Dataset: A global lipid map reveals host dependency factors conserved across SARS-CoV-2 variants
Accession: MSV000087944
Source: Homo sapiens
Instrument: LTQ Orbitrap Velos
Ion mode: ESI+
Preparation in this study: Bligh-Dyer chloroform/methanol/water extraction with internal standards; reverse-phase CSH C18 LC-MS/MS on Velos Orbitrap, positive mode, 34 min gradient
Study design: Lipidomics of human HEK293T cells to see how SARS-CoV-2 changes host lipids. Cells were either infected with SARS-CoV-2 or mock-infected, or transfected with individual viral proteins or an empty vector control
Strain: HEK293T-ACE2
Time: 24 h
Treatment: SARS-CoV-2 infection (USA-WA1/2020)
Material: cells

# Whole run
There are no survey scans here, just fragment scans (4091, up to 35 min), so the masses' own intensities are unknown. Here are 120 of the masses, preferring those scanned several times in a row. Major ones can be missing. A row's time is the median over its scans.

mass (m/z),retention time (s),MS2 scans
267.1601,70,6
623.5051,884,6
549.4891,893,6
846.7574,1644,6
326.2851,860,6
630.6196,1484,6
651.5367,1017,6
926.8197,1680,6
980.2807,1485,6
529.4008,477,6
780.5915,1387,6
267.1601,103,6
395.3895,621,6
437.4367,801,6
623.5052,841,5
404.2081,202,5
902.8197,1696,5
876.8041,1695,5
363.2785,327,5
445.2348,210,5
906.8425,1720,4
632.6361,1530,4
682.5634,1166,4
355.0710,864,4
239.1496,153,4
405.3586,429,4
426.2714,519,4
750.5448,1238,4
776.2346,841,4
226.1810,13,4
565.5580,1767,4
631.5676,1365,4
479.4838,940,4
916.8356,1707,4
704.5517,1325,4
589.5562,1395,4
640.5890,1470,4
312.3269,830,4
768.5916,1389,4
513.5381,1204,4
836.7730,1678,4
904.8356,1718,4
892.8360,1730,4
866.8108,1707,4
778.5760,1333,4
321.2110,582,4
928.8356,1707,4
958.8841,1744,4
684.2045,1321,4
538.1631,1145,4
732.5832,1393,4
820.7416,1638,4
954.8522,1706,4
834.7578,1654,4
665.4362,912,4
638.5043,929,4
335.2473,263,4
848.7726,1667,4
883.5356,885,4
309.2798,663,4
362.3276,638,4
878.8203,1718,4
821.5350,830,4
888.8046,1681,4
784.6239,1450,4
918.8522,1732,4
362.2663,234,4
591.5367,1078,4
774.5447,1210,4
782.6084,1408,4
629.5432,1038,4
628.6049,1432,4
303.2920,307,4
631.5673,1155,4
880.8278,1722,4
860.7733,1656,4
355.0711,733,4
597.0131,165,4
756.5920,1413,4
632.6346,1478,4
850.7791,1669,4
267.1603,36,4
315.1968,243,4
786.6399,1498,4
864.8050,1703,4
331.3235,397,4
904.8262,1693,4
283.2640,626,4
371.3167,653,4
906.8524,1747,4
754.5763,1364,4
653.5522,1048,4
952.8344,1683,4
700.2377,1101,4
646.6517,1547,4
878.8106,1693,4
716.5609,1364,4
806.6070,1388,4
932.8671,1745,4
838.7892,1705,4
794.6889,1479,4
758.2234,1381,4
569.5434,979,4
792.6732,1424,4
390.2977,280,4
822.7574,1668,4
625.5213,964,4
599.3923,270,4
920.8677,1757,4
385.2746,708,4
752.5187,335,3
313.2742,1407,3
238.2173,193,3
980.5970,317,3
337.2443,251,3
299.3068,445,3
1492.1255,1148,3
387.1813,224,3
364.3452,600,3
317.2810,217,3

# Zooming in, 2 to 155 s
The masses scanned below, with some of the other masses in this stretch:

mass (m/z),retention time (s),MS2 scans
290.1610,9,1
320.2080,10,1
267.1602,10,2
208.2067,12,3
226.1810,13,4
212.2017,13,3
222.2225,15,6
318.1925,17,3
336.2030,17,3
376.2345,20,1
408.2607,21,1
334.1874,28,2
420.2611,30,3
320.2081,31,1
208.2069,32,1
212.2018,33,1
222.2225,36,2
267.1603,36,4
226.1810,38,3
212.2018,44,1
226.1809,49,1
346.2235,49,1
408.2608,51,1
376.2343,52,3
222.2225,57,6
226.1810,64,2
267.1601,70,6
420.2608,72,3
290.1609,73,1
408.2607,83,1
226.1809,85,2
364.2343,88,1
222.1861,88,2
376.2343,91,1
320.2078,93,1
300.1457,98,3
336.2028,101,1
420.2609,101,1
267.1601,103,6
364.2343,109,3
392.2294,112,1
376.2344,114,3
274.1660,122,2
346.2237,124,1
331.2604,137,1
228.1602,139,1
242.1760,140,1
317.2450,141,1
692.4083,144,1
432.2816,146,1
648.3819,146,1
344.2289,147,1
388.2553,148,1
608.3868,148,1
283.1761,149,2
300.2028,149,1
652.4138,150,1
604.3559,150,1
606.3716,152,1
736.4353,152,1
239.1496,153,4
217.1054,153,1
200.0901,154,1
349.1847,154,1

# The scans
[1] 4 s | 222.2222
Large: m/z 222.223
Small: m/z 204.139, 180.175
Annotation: Best ion formula, uncertain: C15H28N+.

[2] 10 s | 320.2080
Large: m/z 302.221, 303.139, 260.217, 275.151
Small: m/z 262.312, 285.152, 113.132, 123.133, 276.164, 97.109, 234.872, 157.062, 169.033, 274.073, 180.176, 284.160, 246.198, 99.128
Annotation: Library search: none. No confident formula. Precursor loses C2H7N to 275.151. By mass alone: 113.132 C8H17+.

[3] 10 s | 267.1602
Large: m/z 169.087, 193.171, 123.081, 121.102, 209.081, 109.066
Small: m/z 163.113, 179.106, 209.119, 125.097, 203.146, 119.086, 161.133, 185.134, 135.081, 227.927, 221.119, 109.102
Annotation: C15H23O4+; most likely C15H22O4 as [M+H]+. No structure assigned.
Peaks: 109.066 = C7H9O+ | 109.102 = C8H13+ | 119.086 = C9H11+ | 121.102 = C9H13+ | 123.081 = C8H11O+ | 125.097 = C8H13O+ | 135.081 = C9H11O+ | 161.133 = C12H17+ | 163.113 = C11H15O+ | 169.087 = C9H13O3+ (loss of C6H10O) | 185.134 = C14H17+ | 221.119 = C13H17O3+ (loss of C2H6O)

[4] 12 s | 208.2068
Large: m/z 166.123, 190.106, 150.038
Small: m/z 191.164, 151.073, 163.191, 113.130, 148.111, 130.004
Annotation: Best ion formula, uncertain: C14H26N+. A better scan would help confirm this. Some main peaks are unassigned, so the spectrum may be mixed.

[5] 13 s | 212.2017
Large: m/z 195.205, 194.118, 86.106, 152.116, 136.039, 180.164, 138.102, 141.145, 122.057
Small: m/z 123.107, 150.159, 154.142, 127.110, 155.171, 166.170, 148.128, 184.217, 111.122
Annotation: Best ion formula, uncertain: C13H26NO+. A better scan would help confirm this. Some main peaks are unassigned, so the spectrum may be mixed.

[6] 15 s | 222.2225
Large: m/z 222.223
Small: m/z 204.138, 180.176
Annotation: Best ion formula, uncertain: C15H28N+.

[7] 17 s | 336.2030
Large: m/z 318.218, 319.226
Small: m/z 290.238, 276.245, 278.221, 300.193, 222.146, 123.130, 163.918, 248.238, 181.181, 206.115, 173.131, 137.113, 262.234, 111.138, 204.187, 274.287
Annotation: Best ion formula, uncertain: C15H30NO7+. The call may need more than this one scan. Some main peaks are unassigned, so the spectrum may be mixed.

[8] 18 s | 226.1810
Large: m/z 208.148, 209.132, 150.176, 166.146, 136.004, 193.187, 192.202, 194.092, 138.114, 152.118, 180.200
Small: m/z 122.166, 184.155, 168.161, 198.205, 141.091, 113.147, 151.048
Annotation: Ion formula C13H24NO2+; adduct and structure open. A better scan would help confirm this. Some main peaks are unassigned, so the spectrum may be mixed.

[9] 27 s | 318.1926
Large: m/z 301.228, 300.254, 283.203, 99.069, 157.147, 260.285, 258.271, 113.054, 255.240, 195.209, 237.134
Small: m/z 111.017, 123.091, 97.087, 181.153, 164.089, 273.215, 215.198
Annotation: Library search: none. No confident formula.

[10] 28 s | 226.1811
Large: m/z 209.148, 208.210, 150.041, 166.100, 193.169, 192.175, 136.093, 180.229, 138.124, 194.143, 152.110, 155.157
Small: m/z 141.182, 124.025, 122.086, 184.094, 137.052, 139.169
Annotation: Ion formula C13H24NO2+; adduct and structure open. A better scan would help confirm this. Some main peaks are unassigned, so the spectrum may be mixed.

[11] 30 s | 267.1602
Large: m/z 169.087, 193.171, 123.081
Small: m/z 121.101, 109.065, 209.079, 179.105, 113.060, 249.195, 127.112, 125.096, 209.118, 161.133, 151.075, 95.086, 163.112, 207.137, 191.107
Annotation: C15H23O4+; most likely C15H22O4 as [M+H]+. No structure assigned.
Peaks: 95.086 = C7H11+ | 109.065 = C7H9O+ | 113.060 = C6H9O2+ | 121.101 = C9H13+ | 123.081 = C8H11O+ | 125.096 = C8H13O+ | 127.112 = C8H15O+ | 151.075 = C9H11O2+ | 161.133 = C12H17+ | 163.112 = C11H15O+ | 169.087 = C9H13O3+ (loss of C6H10O) | 191.107 = C12H15O2+ (loss of C3H8O2) | 209.118 = C12H17O3+ (loss of C3H6O)

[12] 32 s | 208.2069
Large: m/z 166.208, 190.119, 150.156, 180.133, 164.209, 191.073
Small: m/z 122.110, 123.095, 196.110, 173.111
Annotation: Best ion formula, uncertain: C14H26N+. A better scan would help confirm this. Some main peaks are unassigned, so the spectrum may be mixed.

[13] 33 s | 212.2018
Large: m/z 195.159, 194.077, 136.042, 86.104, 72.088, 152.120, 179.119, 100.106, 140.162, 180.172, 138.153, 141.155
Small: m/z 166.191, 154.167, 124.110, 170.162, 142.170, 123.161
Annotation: Best ion formula, uncertain: C13H26NO+. A better scan would help confirm this. Some main peaks are unassigned, so the spectrum may be mixed.

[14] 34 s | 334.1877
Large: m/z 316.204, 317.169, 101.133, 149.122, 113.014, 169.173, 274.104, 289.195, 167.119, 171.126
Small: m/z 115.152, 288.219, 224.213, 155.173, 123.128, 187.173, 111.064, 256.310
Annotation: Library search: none. No confident formula. By mass alone: 167.119 C9H15N2O+, 101.133 C7H17+.

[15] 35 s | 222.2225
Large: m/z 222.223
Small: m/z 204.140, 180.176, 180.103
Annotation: Best ion formula, uncertain: C15H28N+. A better scan would help confirm this.

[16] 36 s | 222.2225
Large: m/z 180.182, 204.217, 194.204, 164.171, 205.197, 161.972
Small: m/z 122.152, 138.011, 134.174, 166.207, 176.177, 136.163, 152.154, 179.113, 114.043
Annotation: Best ion formula, uncertain: C15H28N+. Some main peaks are unassigned, so the spectrum may be mixed.

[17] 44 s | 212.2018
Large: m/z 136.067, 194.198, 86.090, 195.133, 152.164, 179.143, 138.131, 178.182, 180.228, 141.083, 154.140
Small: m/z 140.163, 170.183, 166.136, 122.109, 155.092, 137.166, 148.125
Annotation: Best ion formula, uncertain: C13H26NO+. A better scan would help confirm this. Some main peaks are unassigned, so the spectrum may be mixed.

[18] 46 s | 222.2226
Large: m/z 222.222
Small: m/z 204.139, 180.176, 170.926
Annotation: Best ion formula, uncertain: C15H28N+. A better scan would help confirm this.

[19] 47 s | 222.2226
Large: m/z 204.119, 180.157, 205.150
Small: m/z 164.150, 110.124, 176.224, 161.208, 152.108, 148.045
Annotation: Best ion formula, uncertain: C15H28N+. A better scan would help confirm this. Some main peaks are unassigned, so the spectrum may be mixed.

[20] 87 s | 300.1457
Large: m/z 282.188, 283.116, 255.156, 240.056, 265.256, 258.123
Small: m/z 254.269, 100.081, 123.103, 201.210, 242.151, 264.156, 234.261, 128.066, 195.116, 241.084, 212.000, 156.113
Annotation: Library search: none. No confident formula. By mass alone: 156.113 C7H14N3O+.

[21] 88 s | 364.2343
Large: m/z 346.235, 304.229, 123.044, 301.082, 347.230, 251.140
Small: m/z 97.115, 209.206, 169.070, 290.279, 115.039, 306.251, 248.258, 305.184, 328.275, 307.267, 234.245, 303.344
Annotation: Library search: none. No confident formula. By mass alone: 115.039 C5H7O3+.

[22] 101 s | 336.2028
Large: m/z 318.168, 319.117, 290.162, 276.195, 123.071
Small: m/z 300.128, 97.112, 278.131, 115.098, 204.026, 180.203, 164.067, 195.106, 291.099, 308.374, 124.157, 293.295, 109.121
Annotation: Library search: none. No confident formula. Precursor loses C2H6O to 290.162. By mass alone: 115.098 C4H11N4+.

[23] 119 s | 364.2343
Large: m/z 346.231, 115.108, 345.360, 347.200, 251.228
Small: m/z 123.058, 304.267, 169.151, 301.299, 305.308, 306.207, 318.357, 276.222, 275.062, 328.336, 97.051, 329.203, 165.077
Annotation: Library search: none. No confident formula. By mass alone: 165.077 C6H13O5+, 97.051 C3H5N4+.

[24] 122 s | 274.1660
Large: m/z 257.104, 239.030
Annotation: Ion formula C13H24NO5+; adduct and structure open. A better scan would help confirm this. Some main peaks are unassigned, so the spectrum may be mixed.

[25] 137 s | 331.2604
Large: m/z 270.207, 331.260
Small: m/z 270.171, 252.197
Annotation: Best formula C17H34N2O4 as [M+H]+; not identified further.
Peaks: 252.197 = C15H26NO2+ | 270.207 = C15H28NO3+ (loss of C2H7NO) | 331.260 = C17H35N2O4+ (precursor)

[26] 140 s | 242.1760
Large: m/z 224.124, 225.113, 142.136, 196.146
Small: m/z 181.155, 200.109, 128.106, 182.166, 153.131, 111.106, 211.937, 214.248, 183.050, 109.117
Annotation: Best ion formula, uncertain: C13H24NO3+. Some main peaks are unassigned, so the spectrum may be mixed.

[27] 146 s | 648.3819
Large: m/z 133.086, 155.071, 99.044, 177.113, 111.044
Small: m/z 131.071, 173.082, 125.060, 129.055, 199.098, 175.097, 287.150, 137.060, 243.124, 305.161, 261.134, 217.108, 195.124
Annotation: C28H58NO15+; most likely C28H54O15 as [M+NH4]+. No structure assigned.
Peaks: 99.044 = C5H7O2+ | 111.044 = C6H7O2+ | 125.060 = C7H9O2+ | 129.055 = C6H9O3+ | 131.071 = C6H11O3+ | 133.086 = C6H13O3+ | 137.060 = C8H9O2+ | 155.071 = C8H11O3+ | 173.082 = C8H13O4+ | 175.097 = C8H15O4+ | 177.113 = C8H17O4+ | 195.124 = C8H19O5+ | 199.098 = C10H15O4+ | 217.108 = C10H17O5+ | 243.124 = C12H19O5+ | 261.134 = C12H21O6+ | 287.150 = C14H23O6+ | 305.161 = C14H25O7+

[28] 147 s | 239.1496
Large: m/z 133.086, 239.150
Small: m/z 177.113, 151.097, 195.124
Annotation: Best structure, with high confidence: pentaethylene glycol, OCCOCCOCCOCCOCCO (C10H22O6, [M+H]+). Class: Organooxygen compounds.
Candidates for C10H22O6 [M+H]+, with the chance of each: pentaethylene glycol, OCCOCCOCCOCCOCCO, p=0.93 | other, p=0.07
Peaks: 133.086 = C6H13O3+ | 151.097 = C6H15O4+ (loss of C4H8O2) | 177.113 = C8H17O4+ (loss of C2H6O2) | 195.124 = C8H19O5+ (loss of C2H4O) | 239.150 = C10H23O6+ (precursor)

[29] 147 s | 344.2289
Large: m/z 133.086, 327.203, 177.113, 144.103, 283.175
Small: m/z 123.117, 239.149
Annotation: Ion formula C14H34NO8+; adduct and structure open.
Peaks: 123.117 = C9H15+ | 133.086 = C6H13O3+ | 177.113 = C8H17O4+ | 327.203 = C14H31O8+ (loss of NH3)

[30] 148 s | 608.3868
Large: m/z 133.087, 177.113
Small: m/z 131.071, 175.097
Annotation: Best structure, with high confidence: HO-PEG13-OH, OCCOCCOCCOCCOCCOCCOCCOCCOCCOCCOCCOCCOCCO (C26H54O14, [M+NH4]+). Class: Organooxygen compounds.
Candidates for C26H54O14 [M+NH4]+, with the chance of each: HO-PEG13-OH, OCCOCCOCCOCCOCCOCCOCCOCCOCCOCCOCCOCCOCCO, p=0.93 | other, p=0.07
Peaks: 131.071 = C6H11O3+ | 133.087 = C6H13O3+ | 175.097 = C8H15O4+ | 177.113 = C8H17O4+

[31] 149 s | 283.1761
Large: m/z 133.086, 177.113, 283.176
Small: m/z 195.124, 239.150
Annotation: Ion formula C12H27O7+; adduct and structure open.
Peaks: 133.086 = C6H13O3+ | 177.113 = C8H17O4+ | 195.124 = C8H19O5+ (loss of C4H8O2) | 239.150 = C10H23O6+ (loss of C2H4O) | 283.176 = C12H27O7+ (precursor)

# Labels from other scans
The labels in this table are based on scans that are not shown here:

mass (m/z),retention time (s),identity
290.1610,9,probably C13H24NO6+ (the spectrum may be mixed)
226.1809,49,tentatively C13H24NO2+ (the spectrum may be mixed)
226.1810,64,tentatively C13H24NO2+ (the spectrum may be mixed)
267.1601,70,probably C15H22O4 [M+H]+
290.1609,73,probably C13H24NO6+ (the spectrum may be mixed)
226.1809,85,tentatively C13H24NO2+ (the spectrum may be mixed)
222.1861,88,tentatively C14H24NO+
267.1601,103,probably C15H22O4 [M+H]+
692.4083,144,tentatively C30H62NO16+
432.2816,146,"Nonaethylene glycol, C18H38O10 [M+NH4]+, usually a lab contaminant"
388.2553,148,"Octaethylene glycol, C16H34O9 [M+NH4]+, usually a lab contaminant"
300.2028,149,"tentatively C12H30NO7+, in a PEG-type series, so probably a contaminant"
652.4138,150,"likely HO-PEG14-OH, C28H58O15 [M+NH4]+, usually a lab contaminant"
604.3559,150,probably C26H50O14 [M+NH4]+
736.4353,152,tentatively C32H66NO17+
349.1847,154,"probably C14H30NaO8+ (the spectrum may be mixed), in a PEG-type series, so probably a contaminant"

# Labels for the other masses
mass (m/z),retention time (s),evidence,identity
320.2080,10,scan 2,unlabelled
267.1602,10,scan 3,probably C15H22O4 [M+H]+
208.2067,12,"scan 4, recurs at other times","tentatively C14H26N+ (the spectrum may be mixed) (perhaps background, or a peak's tail)"
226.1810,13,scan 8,probably C13H24NO2+ (the spectrum may be mixed)
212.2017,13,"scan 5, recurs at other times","tentatively C13H26NO+ (the spectrum may be mixed) (perhaps background, or a peak's tail)"
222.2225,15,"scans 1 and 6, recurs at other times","tentatively C15H28N+ (perhaps background, or a peak's tail)"
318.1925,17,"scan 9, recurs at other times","unlabelled (perhaps background, or a peak's tail)"
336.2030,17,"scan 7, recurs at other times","tentatively C15H30NO7+ (the spectrum may be mixed) (perhaps background, or a peak's tail)"
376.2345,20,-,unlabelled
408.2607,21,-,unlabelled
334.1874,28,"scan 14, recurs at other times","unlabelled (perhaps background, or a peak's tail)"
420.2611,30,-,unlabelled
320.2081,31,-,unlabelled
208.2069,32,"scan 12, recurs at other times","tentatively C14H26N+ (the spectrum may be mixed) (perhaps background, or a peak's tail)"
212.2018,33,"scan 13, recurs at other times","tentatively C13H26NO+ (the spectrum may be mixed) (perhaps background, or a peak's tail)"
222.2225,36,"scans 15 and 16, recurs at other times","tentatively C15H28N+ (perhaps background, or a peak's tail)"
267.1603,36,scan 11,probably C15H22O4 [M+H]+
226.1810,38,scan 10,probably C13H24NO2+ (the spectrum may be mixed)
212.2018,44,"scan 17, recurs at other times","tentatively C13H26NO+ (the spectrum may be mixed) (perhaps background, or a peak's tail)"
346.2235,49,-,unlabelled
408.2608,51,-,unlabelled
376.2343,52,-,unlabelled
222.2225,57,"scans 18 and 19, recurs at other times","tentatively C15H28N+ (perhaps background, or a peak's tail)"
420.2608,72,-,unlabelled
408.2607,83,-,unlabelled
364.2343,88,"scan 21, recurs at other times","unlabelled (perhaps background, or a peak's tail)"
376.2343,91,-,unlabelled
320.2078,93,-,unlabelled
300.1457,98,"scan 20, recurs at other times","unlabelled (perhaps background, or a peak's tail)"
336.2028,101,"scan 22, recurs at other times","unlabelled (perhaps background, or a peak's tail)"
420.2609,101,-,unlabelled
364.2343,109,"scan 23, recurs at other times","unlabelled (perhaps background, or a peak's tail)"
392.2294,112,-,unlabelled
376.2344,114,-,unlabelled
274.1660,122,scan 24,probably C13H24NO5+ (the spectrum may be mixed)
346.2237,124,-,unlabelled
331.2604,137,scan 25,probably C17H34N2O4 [M+H]+
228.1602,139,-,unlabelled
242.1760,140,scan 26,tentatively C13H24NO3+ (the spectrum may be mixed)
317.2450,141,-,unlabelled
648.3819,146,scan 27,probably C28H54O15 [M+NH4]+
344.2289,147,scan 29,"C14H34NO8+, in a PEG-type series, so probably a contaminant"
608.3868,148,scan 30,"HO-PEG13-OH, C26H54O14 [M+NH4]+, usually a lab contaminant"
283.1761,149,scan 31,C12H27O7+
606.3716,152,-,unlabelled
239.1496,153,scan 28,"pentaethylene glycol, C10H22O6 [M+H]+, usually a lab contaminant"
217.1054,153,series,"probably a PEG-type polymer or detergent, one of a series 44.026 Da apart in neutral mass"
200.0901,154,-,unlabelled